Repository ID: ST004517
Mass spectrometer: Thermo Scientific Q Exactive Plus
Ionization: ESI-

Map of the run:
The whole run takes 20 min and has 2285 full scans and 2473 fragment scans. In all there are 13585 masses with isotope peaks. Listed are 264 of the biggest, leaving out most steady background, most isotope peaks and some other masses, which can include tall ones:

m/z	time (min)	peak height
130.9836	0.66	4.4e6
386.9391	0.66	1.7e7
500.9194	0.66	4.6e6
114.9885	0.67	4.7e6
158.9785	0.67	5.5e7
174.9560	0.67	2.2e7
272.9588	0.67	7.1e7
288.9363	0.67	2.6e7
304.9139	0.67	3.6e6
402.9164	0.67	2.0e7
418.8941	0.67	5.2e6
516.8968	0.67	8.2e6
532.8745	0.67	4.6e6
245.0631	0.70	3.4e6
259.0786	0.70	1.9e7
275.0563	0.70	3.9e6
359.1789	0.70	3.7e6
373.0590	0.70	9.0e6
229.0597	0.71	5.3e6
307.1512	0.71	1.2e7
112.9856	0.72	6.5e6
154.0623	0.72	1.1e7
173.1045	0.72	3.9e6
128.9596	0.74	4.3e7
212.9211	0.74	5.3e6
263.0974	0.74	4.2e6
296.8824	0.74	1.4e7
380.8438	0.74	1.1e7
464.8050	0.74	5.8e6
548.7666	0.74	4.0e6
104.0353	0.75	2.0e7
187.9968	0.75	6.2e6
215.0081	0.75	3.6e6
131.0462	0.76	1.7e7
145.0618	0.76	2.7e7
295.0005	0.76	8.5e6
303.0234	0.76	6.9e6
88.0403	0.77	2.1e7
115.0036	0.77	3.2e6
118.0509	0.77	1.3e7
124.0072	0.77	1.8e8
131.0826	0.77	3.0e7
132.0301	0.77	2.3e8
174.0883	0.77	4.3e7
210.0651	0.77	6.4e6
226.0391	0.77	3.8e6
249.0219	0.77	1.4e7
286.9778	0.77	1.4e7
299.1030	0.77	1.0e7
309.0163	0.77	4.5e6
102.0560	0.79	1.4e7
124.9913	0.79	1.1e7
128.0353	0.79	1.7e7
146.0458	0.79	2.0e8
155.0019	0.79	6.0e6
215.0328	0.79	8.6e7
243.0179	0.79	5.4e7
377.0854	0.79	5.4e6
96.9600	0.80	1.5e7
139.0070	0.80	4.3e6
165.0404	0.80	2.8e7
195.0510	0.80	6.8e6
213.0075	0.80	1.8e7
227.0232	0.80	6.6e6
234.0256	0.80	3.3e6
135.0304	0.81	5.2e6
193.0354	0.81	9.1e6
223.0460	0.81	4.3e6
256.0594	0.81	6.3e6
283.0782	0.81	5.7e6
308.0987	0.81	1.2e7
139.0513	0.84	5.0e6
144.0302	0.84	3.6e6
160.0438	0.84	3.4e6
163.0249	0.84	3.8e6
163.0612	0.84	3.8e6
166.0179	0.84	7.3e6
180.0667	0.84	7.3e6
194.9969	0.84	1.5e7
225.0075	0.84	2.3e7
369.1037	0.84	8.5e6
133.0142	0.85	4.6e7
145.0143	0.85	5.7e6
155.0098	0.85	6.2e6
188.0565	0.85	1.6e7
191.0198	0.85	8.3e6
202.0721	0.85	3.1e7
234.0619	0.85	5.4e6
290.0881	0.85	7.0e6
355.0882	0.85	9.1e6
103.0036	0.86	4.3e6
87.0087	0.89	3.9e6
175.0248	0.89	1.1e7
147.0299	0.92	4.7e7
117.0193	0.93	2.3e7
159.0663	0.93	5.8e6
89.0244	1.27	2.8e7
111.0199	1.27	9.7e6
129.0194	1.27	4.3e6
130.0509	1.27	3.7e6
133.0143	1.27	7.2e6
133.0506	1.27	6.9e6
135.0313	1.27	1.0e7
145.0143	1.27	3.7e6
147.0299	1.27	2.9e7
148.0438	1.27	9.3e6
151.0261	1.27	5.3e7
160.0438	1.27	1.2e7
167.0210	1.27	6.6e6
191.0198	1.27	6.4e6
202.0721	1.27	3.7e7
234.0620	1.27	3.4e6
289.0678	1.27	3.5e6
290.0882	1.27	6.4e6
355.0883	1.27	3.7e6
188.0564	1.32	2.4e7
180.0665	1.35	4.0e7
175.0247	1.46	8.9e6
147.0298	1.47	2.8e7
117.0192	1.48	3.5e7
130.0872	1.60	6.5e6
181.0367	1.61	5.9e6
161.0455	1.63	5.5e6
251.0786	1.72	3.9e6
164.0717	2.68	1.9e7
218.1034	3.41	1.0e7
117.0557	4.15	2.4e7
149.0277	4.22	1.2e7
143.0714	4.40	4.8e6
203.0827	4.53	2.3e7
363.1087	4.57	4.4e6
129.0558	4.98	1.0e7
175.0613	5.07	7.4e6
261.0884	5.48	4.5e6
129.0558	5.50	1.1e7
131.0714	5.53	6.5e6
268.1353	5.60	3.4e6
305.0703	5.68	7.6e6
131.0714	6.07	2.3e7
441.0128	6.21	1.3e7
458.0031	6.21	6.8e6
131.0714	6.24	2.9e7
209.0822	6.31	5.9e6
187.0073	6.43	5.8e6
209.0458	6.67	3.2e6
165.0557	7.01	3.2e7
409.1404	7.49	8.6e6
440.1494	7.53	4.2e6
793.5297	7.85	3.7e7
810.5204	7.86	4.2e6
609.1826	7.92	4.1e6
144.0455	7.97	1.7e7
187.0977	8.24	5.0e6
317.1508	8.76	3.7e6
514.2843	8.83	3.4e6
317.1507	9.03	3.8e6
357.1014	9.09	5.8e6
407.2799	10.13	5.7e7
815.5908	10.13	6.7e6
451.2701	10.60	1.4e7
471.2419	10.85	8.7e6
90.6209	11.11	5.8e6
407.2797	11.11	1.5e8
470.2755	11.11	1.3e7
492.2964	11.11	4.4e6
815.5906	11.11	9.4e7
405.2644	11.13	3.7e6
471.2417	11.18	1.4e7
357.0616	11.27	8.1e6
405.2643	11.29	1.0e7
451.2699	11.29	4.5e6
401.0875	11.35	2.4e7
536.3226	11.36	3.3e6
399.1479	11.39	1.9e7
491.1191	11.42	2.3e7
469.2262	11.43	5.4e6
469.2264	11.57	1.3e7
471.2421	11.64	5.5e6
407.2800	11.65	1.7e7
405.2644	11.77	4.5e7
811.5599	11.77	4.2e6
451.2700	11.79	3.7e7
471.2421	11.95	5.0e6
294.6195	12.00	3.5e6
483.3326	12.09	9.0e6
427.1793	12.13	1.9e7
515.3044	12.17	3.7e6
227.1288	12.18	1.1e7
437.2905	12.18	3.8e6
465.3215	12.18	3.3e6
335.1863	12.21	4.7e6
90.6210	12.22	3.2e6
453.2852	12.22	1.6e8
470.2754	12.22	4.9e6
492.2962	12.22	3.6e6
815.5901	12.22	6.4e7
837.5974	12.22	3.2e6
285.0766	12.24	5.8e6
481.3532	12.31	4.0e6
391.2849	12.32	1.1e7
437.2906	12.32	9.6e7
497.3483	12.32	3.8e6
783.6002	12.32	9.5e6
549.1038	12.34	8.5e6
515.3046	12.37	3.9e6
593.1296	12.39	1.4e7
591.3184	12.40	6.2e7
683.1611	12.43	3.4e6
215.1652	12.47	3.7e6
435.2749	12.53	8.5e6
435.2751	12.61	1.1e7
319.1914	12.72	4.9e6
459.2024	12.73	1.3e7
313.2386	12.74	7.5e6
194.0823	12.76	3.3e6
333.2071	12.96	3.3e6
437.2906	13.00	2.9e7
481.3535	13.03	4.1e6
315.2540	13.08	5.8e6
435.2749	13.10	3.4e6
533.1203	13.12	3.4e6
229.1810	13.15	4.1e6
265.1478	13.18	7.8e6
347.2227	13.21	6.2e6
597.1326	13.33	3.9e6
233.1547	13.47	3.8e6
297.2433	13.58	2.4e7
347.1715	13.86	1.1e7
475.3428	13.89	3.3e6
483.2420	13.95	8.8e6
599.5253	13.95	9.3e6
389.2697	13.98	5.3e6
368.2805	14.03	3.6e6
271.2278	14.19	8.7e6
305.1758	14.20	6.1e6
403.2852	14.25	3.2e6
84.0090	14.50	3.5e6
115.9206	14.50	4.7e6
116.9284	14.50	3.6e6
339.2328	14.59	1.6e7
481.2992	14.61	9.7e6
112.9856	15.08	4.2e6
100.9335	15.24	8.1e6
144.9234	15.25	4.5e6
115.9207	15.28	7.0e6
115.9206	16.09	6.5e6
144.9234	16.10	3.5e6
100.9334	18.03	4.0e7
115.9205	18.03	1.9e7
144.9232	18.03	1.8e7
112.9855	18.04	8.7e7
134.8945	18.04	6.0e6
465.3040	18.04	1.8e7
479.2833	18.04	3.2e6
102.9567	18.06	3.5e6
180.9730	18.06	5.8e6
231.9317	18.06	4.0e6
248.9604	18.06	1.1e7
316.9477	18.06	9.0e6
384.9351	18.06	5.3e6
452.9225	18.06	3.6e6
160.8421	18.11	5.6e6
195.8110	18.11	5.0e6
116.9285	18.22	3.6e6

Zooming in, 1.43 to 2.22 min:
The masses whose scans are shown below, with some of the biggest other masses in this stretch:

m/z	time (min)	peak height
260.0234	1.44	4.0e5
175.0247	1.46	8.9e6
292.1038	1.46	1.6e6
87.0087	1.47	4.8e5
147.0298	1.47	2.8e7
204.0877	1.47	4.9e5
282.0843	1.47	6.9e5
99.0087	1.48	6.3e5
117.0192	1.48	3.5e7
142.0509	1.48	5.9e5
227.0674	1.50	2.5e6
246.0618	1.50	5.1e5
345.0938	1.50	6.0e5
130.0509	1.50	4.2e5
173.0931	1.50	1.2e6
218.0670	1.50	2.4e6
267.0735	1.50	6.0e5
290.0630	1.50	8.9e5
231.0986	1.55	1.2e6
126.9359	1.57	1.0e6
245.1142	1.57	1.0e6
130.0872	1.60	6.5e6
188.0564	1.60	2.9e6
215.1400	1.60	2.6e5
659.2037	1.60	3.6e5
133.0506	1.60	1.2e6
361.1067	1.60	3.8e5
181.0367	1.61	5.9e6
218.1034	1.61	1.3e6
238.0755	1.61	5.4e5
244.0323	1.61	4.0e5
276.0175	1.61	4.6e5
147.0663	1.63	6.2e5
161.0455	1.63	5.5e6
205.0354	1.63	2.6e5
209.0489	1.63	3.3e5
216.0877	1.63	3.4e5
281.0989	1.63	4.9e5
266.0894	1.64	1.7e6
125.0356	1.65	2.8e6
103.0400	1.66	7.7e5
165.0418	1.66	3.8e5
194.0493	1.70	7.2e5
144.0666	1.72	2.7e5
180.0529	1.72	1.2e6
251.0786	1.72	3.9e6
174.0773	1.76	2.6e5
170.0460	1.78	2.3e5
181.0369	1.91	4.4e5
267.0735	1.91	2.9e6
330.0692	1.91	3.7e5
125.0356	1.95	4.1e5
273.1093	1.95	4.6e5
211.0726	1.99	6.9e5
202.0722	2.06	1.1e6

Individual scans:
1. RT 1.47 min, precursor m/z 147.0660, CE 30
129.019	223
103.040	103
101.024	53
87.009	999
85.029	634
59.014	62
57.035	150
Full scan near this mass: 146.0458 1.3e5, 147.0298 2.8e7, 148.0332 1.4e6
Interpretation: Fragment formulas: 103.040 C4H7O3-, 87.009 C3H3O3-, 85.029 C4H5O2-, 57.035 C3H5O-. Composition C6H11O4-; not identified further. Confidence 1.00.

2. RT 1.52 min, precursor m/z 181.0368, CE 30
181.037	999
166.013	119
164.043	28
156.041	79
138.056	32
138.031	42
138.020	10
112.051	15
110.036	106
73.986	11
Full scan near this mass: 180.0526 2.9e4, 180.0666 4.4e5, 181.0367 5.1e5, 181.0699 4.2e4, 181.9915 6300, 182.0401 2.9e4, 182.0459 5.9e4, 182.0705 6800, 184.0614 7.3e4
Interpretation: Fragment formulas: 138.031 C5H4N3O2-, 110.036 C4H4N3O-. Composition C6H5N4O3-; not identified further. Confidence 1.00. Likely class: Imidazopyrimidines.

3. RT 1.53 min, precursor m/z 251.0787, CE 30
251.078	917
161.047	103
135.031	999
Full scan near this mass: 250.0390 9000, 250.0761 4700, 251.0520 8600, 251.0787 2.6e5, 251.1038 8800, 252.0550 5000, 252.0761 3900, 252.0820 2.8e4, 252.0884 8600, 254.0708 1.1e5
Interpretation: Assigned product ions: 161.047 C7H5N4O-, 135.031 C5H3N4O-. Composition C10H11N4O4-; not identified further. Confidence 1.00. Likely class: Purine nucleosides.

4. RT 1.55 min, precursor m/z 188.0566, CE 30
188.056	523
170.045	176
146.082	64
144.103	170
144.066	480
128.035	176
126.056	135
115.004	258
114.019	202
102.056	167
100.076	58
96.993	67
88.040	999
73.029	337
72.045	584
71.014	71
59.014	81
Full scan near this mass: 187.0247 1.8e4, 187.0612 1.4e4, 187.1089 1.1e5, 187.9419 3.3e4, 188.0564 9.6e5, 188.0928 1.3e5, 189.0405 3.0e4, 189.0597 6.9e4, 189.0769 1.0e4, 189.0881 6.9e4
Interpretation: Assigned product ions: 88.040 C3H6NO2-, 72.045 C3H6NO-. Composition C7H10NO5-; not identified further. Confidence 1.00. Likely class: Carboxylic acids and derivatives.

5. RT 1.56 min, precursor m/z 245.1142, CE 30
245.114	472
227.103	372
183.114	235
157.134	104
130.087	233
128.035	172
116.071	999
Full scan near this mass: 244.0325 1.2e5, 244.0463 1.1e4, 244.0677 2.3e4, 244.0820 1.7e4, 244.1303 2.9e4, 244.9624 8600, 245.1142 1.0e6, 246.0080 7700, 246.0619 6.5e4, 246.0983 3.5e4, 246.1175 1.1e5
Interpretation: Peaks explained: 227.103 C10H15N2O4-, 183.114 C9H15N2O2-, 116.071 C5H10NO2-. Level 3: C10H18N2O5 | [M-H]- | Val-Glu or isomer | O=C(O)C(CCC(=O)O)NC(=O)C(N)C(C)C

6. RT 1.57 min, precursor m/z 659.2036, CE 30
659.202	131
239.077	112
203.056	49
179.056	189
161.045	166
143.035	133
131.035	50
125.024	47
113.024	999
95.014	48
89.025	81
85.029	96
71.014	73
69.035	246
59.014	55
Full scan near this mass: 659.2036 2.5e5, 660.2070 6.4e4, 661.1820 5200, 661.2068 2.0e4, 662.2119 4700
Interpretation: Formula candidates: C25H39O20-, score 0.87. Under C25H39O20-: fragment formulas: 113.024 C5H5O3-, 69.035 C4H5O-. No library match.

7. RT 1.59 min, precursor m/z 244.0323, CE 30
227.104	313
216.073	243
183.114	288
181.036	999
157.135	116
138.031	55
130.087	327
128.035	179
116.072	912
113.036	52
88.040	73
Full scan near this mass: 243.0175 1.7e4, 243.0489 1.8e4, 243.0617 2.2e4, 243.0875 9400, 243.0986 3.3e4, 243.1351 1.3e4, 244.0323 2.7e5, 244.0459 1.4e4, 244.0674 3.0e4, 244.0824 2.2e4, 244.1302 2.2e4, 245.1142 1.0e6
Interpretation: No formula scored well. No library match.

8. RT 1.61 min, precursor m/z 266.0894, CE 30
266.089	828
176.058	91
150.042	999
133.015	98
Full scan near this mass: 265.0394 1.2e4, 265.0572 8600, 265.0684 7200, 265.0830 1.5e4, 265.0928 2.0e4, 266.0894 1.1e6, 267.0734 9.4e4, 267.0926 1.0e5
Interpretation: Assigned ions: 176.058 C7H6N5O-, 150.042 C5H4N5O-. C10H13N5O4, seen as [M-H]-. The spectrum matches 2'-Deoxyguanosine, C(O)C1OC(n2cnc3c(O)nc(=N)[nH]c32)CC1O (MSI level 2). Stereochemistry is not determined. Compound class: Purine nucleosides.

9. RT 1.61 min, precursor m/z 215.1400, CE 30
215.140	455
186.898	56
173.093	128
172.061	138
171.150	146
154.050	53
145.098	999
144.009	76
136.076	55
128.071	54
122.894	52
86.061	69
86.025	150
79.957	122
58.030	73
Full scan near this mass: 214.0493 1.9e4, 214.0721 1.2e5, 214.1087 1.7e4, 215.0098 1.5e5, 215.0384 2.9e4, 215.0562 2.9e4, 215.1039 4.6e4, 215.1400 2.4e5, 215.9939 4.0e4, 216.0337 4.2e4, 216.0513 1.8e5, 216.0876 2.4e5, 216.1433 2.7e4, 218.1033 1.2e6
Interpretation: Peaks explained: 145.098 C6H13N2O2-, 86.025 C3H4NO2-. [M-H]- of C10H20N2O3; a weak lead is Lys-C4:0, CCCC(=O)NC(CCCCN)C(=O)O or something close to it. Confidence 0.64. The spectrum may be mixed.
Candidates for C10H20N2O3 [M-H]-, with the chance of each: Lys-C4:0, CCCC(=O)NC(CCCCN)C(=O)O: 0.44; C4:0 N-Acyl Lysine, CCCC(=O)NCCCCC(N)C(=O)O: 0.11; something else: 0.45

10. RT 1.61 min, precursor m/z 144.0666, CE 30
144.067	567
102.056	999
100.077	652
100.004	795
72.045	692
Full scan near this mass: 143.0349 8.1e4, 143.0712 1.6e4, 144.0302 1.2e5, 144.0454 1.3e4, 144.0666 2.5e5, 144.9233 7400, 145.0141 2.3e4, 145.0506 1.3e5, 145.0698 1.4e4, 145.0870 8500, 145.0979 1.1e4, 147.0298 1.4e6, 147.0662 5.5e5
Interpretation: Peaks explained: 102.056 C4H8NO2-, 100.004 C3H2NO3-. Composition C6H10NO3-; not identified further. May be an in-source fragment. Confidence 1.00.

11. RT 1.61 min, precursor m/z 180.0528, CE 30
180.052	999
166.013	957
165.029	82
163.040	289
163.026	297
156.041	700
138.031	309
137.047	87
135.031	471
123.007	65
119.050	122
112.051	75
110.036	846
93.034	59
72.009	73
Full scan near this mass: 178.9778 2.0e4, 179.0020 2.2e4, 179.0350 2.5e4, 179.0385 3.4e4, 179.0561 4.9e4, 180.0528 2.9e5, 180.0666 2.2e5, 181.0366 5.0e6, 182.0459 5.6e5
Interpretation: Mass differences fit NH3 to 163.026, CH3NO to 135.031. Assigned product ions: 135.031 C5H3N4O-, 110.036 C4H4N3O-. C6H6N5O2-; most likely C6H7N5O2 as [M-H]-. No structure assigned.

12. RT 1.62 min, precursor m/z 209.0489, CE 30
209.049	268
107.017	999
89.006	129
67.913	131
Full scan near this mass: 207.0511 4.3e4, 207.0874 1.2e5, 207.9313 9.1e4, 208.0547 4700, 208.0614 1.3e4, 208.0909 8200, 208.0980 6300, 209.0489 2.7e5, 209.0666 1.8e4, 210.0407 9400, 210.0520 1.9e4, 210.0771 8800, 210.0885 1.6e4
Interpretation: Assigned ions: 107.017 C3H7O2S-, 89.006 C3H5OS-. Composition C7H13O5S-; not identified further. Confidence 0.99.
Candidates, with the chance of each: 4-(2,3-dihydroxypropylsulfanyl)-2-hydroxybutanoic acid, O=C(O)C(O)CCSCC(O)CO as [M-H]-: 0.13; 3-(2,3-dihydroxypropylsulfanyl)propanal, O=CCCSCC(O)CO as [M+HCOO]-: 0.04; something else: 0.83

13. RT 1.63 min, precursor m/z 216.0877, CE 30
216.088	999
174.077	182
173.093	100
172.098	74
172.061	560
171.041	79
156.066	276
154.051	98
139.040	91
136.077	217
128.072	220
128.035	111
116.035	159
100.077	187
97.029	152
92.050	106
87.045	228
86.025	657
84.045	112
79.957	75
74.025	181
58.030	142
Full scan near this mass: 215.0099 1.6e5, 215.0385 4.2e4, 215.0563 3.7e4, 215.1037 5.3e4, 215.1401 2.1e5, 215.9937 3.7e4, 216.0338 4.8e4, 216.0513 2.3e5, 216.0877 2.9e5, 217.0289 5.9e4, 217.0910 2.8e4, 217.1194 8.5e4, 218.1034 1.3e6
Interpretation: Assigned ions: 172.061 C7H10NO4-, 156.066 C7H10NO3-, 87.045 C4H7O2-, 86.025 C3H4NO2-. Composition C9H14NO5-; not identified further. Confidence 1.00.

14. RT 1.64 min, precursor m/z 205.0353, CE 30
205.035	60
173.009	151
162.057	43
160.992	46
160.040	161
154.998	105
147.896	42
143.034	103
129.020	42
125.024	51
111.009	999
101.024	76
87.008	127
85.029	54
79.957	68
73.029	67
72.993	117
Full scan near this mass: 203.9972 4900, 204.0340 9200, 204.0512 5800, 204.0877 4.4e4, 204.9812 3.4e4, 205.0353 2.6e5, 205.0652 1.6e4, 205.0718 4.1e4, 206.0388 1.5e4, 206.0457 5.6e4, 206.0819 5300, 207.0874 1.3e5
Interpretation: Assigned ions: 173.009 C6H5O6-, 111.009 C5H3O3-, 87.008 C3H3O3-. Composition C7H9O7-; not identified further. Confidence 1.00. Likely class: Carboxylic acids and derivatives.

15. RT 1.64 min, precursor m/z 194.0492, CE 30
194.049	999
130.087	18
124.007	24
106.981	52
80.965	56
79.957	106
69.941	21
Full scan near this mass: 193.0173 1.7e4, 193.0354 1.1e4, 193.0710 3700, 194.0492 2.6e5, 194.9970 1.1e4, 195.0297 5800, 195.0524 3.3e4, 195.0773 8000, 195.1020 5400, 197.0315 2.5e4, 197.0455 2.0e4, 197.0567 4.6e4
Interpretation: Assigned product ions: 130.087 C6H12NO2-, 124.007 C2H6NO3S-, 106.981 C2H3O3S-, 80.965 HO3S-. Composition C6H12NO4S-; not identified further. Confidence 1.00.

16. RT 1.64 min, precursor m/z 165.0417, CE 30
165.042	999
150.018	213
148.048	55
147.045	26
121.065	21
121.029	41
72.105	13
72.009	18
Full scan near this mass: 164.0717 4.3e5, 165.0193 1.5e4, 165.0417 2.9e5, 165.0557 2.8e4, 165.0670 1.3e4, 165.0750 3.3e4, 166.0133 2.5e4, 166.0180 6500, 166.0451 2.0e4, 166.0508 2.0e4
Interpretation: Composition C6H5N4O2-; not identified further. Confidence 0.97.

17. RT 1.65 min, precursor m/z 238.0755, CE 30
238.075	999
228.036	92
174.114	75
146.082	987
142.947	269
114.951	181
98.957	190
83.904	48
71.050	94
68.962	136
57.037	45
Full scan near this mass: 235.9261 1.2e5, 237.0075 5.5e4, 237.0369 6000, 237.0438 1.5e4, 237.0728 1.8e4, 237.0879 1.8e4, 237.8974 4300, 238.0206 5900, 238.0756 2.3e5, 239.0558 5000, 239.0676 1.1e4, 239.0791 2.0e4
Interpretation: Fragments: 174.114 C8H16NO3-, 146.082 C6H12NO3-, 71.050 C4H7O-. Best ion formula, uncertain: C8H16NO5S-. Confidence 0.58.

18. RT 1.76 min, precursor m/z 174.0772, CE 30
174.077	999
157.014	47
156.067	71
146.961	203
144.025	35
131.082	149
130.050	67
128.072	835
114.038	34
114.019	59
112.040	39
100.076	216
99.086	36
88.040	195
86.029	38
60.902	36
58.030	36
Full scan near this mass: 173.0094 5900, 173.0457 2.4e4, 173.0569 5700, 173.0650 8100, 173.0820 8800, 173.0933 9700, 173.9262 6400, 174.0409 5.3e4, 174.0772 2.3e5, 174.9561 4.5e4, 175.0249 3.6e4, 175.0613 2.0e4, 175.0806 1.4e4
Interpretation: Assigned product ions: 128.072 C6H10NO2-, 100.076 C5H10NO-, 88.040 C3H6NO2-. Composition C7H12NO4-; not identified further. Confidence 1.00.

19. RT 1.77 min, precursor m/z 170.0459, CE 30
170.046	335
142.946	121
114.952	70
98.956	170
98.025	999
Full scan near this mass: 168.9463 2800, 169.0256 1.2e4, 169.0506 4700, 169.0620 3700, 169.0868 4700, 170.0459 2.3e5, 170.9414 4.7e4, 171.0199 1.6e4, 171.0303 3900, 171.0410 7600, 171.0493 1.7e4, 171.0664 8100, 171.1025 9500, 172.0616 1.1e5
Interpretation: C7H8NO4-; most likely C7H9NO4 as [M-H]-. No structure assigned. Confidence 0.90.
Candidates for C7H9NO4 [M-H]-, with the chance of each: 3'-hydroxy-N-(2-oxo-2,5-dihydrofuran-4-yl)propionamide, O=C(CCO)NC1=CC(=O)OC1: 0.06; CC(=O)C(O)N1C(=O)CCC1=O (in silico): 0.03; 3-(2,5-dioxopyrrolidin-3-yl)propanoic acid, O=C(O)CCC1CC(=O)NC1=O: 0.03; something else: 0.88

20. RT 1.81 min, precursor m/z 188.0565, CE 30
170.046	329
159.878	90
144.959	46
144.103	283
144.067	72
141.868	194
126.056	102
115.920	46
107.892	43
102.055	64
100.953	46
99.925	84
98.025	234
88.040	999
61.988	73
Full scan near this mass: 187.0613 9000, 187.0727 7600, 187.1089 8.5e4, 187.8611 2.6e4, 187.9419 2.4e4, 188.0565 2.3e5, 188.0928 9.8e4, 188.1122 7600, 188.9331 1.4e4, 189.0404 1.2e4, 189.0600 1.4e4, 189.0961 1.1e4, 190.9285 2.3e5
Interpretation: Fragment formulas: 170.046 C7H8NO4-, 98.025 C4H4NO2-, 88.040 C3H6NO2-. Composition C7H10NO5-; not identified further. Confidence 1.00. Likely class: Carboxylic acids and derivatives.

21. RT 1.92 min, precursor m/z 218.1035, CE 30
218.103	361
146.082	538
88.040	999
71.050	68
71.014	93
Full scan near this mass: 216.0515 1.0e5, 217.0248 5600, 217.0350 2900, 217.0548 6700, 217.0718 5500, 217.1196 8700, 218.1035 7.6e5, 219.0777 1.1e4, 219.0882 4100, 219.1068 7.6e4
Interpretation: Fragment formulas: 146.082 C6H12NO3-, 88.040 C3H6NO2-. Neutral formula C9H17NO5 ([M-H]-); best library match pantothenic acid, SMILES CC(C)(CO)C(O)C(=O)NCCC(=O)O. Belongs to Organic oxygen compounds / Organooxygen compounds.

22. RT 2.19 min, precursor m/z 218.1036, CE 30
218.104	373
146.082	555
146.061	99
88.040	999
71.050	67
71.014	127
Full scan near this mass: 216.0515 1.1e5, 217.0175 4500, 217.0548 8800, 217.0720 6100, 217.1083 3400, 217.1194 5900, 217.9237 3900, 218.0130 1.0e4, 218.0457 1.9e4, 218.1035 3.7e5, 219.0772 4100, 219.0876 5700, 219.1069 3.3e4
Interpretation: Peaks explained: 146.082 C6H12NO3-, 146.061 C9H8NO-, 88.040 C3H6NO2-, 71.014 C3H3O2-. C9H17NO5, seen as [M-H]-; assigned to pantothenic acid, CC(C)(CO)C(O)C(=O)NCCC(=O)O. Confidence 0.97. Likely class: Organooxygen compounds.
Candidates for C9H17NO5 [M-H]-, with the chance of each: pantothenic acid, CC(C)(CO)C(O)C(=O)NCCC(=O)O: 0.97; something else: 0.03

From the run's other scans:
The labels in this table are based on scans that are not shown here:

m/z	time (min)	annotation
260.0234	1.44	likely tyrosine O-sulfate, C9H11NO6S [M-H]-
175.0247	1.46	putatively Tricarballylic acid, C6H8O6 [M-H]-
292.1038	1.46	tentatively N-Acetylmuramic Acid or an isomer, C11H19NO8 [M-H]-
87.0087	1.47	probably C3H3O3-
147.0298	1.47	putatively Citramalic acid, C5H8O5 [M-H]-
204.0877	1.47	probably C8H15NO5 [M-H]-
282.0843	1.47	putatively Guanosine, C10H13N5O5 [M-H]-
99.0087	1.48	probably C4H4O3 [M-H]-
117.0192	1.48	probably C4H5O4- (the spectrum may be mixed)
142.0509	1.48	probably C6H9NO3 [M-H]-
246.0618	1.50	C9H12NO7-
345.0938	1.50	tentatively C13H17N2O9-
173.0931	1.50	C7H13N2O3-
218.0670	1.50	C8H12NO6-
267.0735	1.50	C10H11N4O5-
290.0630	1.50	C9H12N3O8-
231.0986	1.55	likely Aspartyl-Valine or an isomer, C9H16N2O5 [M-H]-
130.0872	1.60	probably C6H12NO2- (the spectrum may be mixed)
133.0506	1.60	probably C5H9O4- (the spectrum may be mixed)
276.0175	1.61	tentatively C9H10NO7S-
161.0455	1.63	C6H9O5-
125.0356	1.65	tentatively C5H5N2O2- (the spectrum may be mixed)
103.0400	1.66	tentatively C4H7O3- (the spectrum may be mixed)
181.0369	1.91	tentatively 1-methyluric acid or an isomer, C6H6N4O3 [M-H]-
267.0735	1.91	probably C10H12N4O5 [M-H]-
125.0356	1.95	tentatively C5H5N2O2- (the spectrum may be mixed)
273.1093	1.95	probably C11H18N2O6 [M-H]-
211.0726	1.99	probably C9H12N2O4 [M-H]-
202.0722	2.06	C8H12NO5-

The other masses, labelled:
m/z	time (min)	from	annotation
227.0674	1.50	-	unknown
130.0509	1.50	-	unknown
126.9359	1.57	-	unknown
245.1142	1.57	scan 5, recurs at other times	tentatively Val-Glu or an isomer, C10H18N2O5 [M-H]- (perhaps background, or a peak's tail)
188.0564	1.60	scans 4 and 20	C7H10NO5-
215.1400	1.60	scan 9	tentatively Lys-C4:0 or an isomer, C10H20N2O3 [M-H]- (the spectrum may be mixed)
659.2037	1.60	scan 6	unknown
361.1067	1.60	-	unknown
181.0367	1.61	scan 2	C6H5N4O3-
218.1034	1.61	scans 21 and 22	putatively pantothenic acid, C9H17NO5 [M-H]-
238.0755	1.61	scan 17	tentatively C8H16NO5S-
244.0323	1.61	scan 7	unknown
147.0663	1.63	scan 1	C6H11O4-
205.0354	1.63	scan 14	C7H9O7-
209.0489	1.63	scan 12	C7H13O5S-
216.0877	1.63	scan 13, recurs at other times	C9H14NO5- (perhaps background, or a peak's tail)
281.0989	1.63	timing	probably [M+NO3]- of the molecule that gives 218.1034 (putatively pantothenic acid)
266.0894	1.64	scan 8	putatively 2'-Deoxyguanosine, C10H13N5O4 [M-H]-
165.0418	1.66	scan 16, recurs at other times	C6H5N4O2- (perhaps background, or a peak's tail)
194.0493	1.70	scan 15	C6H12NO4S-
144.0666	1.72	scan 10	C6H10NO3-
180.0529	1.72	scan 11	probably C6H7N5O2 [M-H]-
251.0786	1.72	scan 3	C10H11N4O4-
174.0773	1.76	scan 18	C7H12NO4-
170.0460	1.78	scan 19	probably C7H9NO4 [M-H]-
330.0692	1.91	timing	probably [M+NO3]- of the molecule that gives 267.0735 (C10H12N4O5)

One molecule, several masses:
- At 1.61 min, 2 masses probably come from one molecule, putatively pantothenic acid (C9H17NO5): 218.1034 [M-H]- and 281.0989 [M+NO3]-.
- At 1.91 min, 2 masses probably come from one molecule, C10H12N4O5: 267.0735 [M-H]- and 330.0692 [M+NO3]-.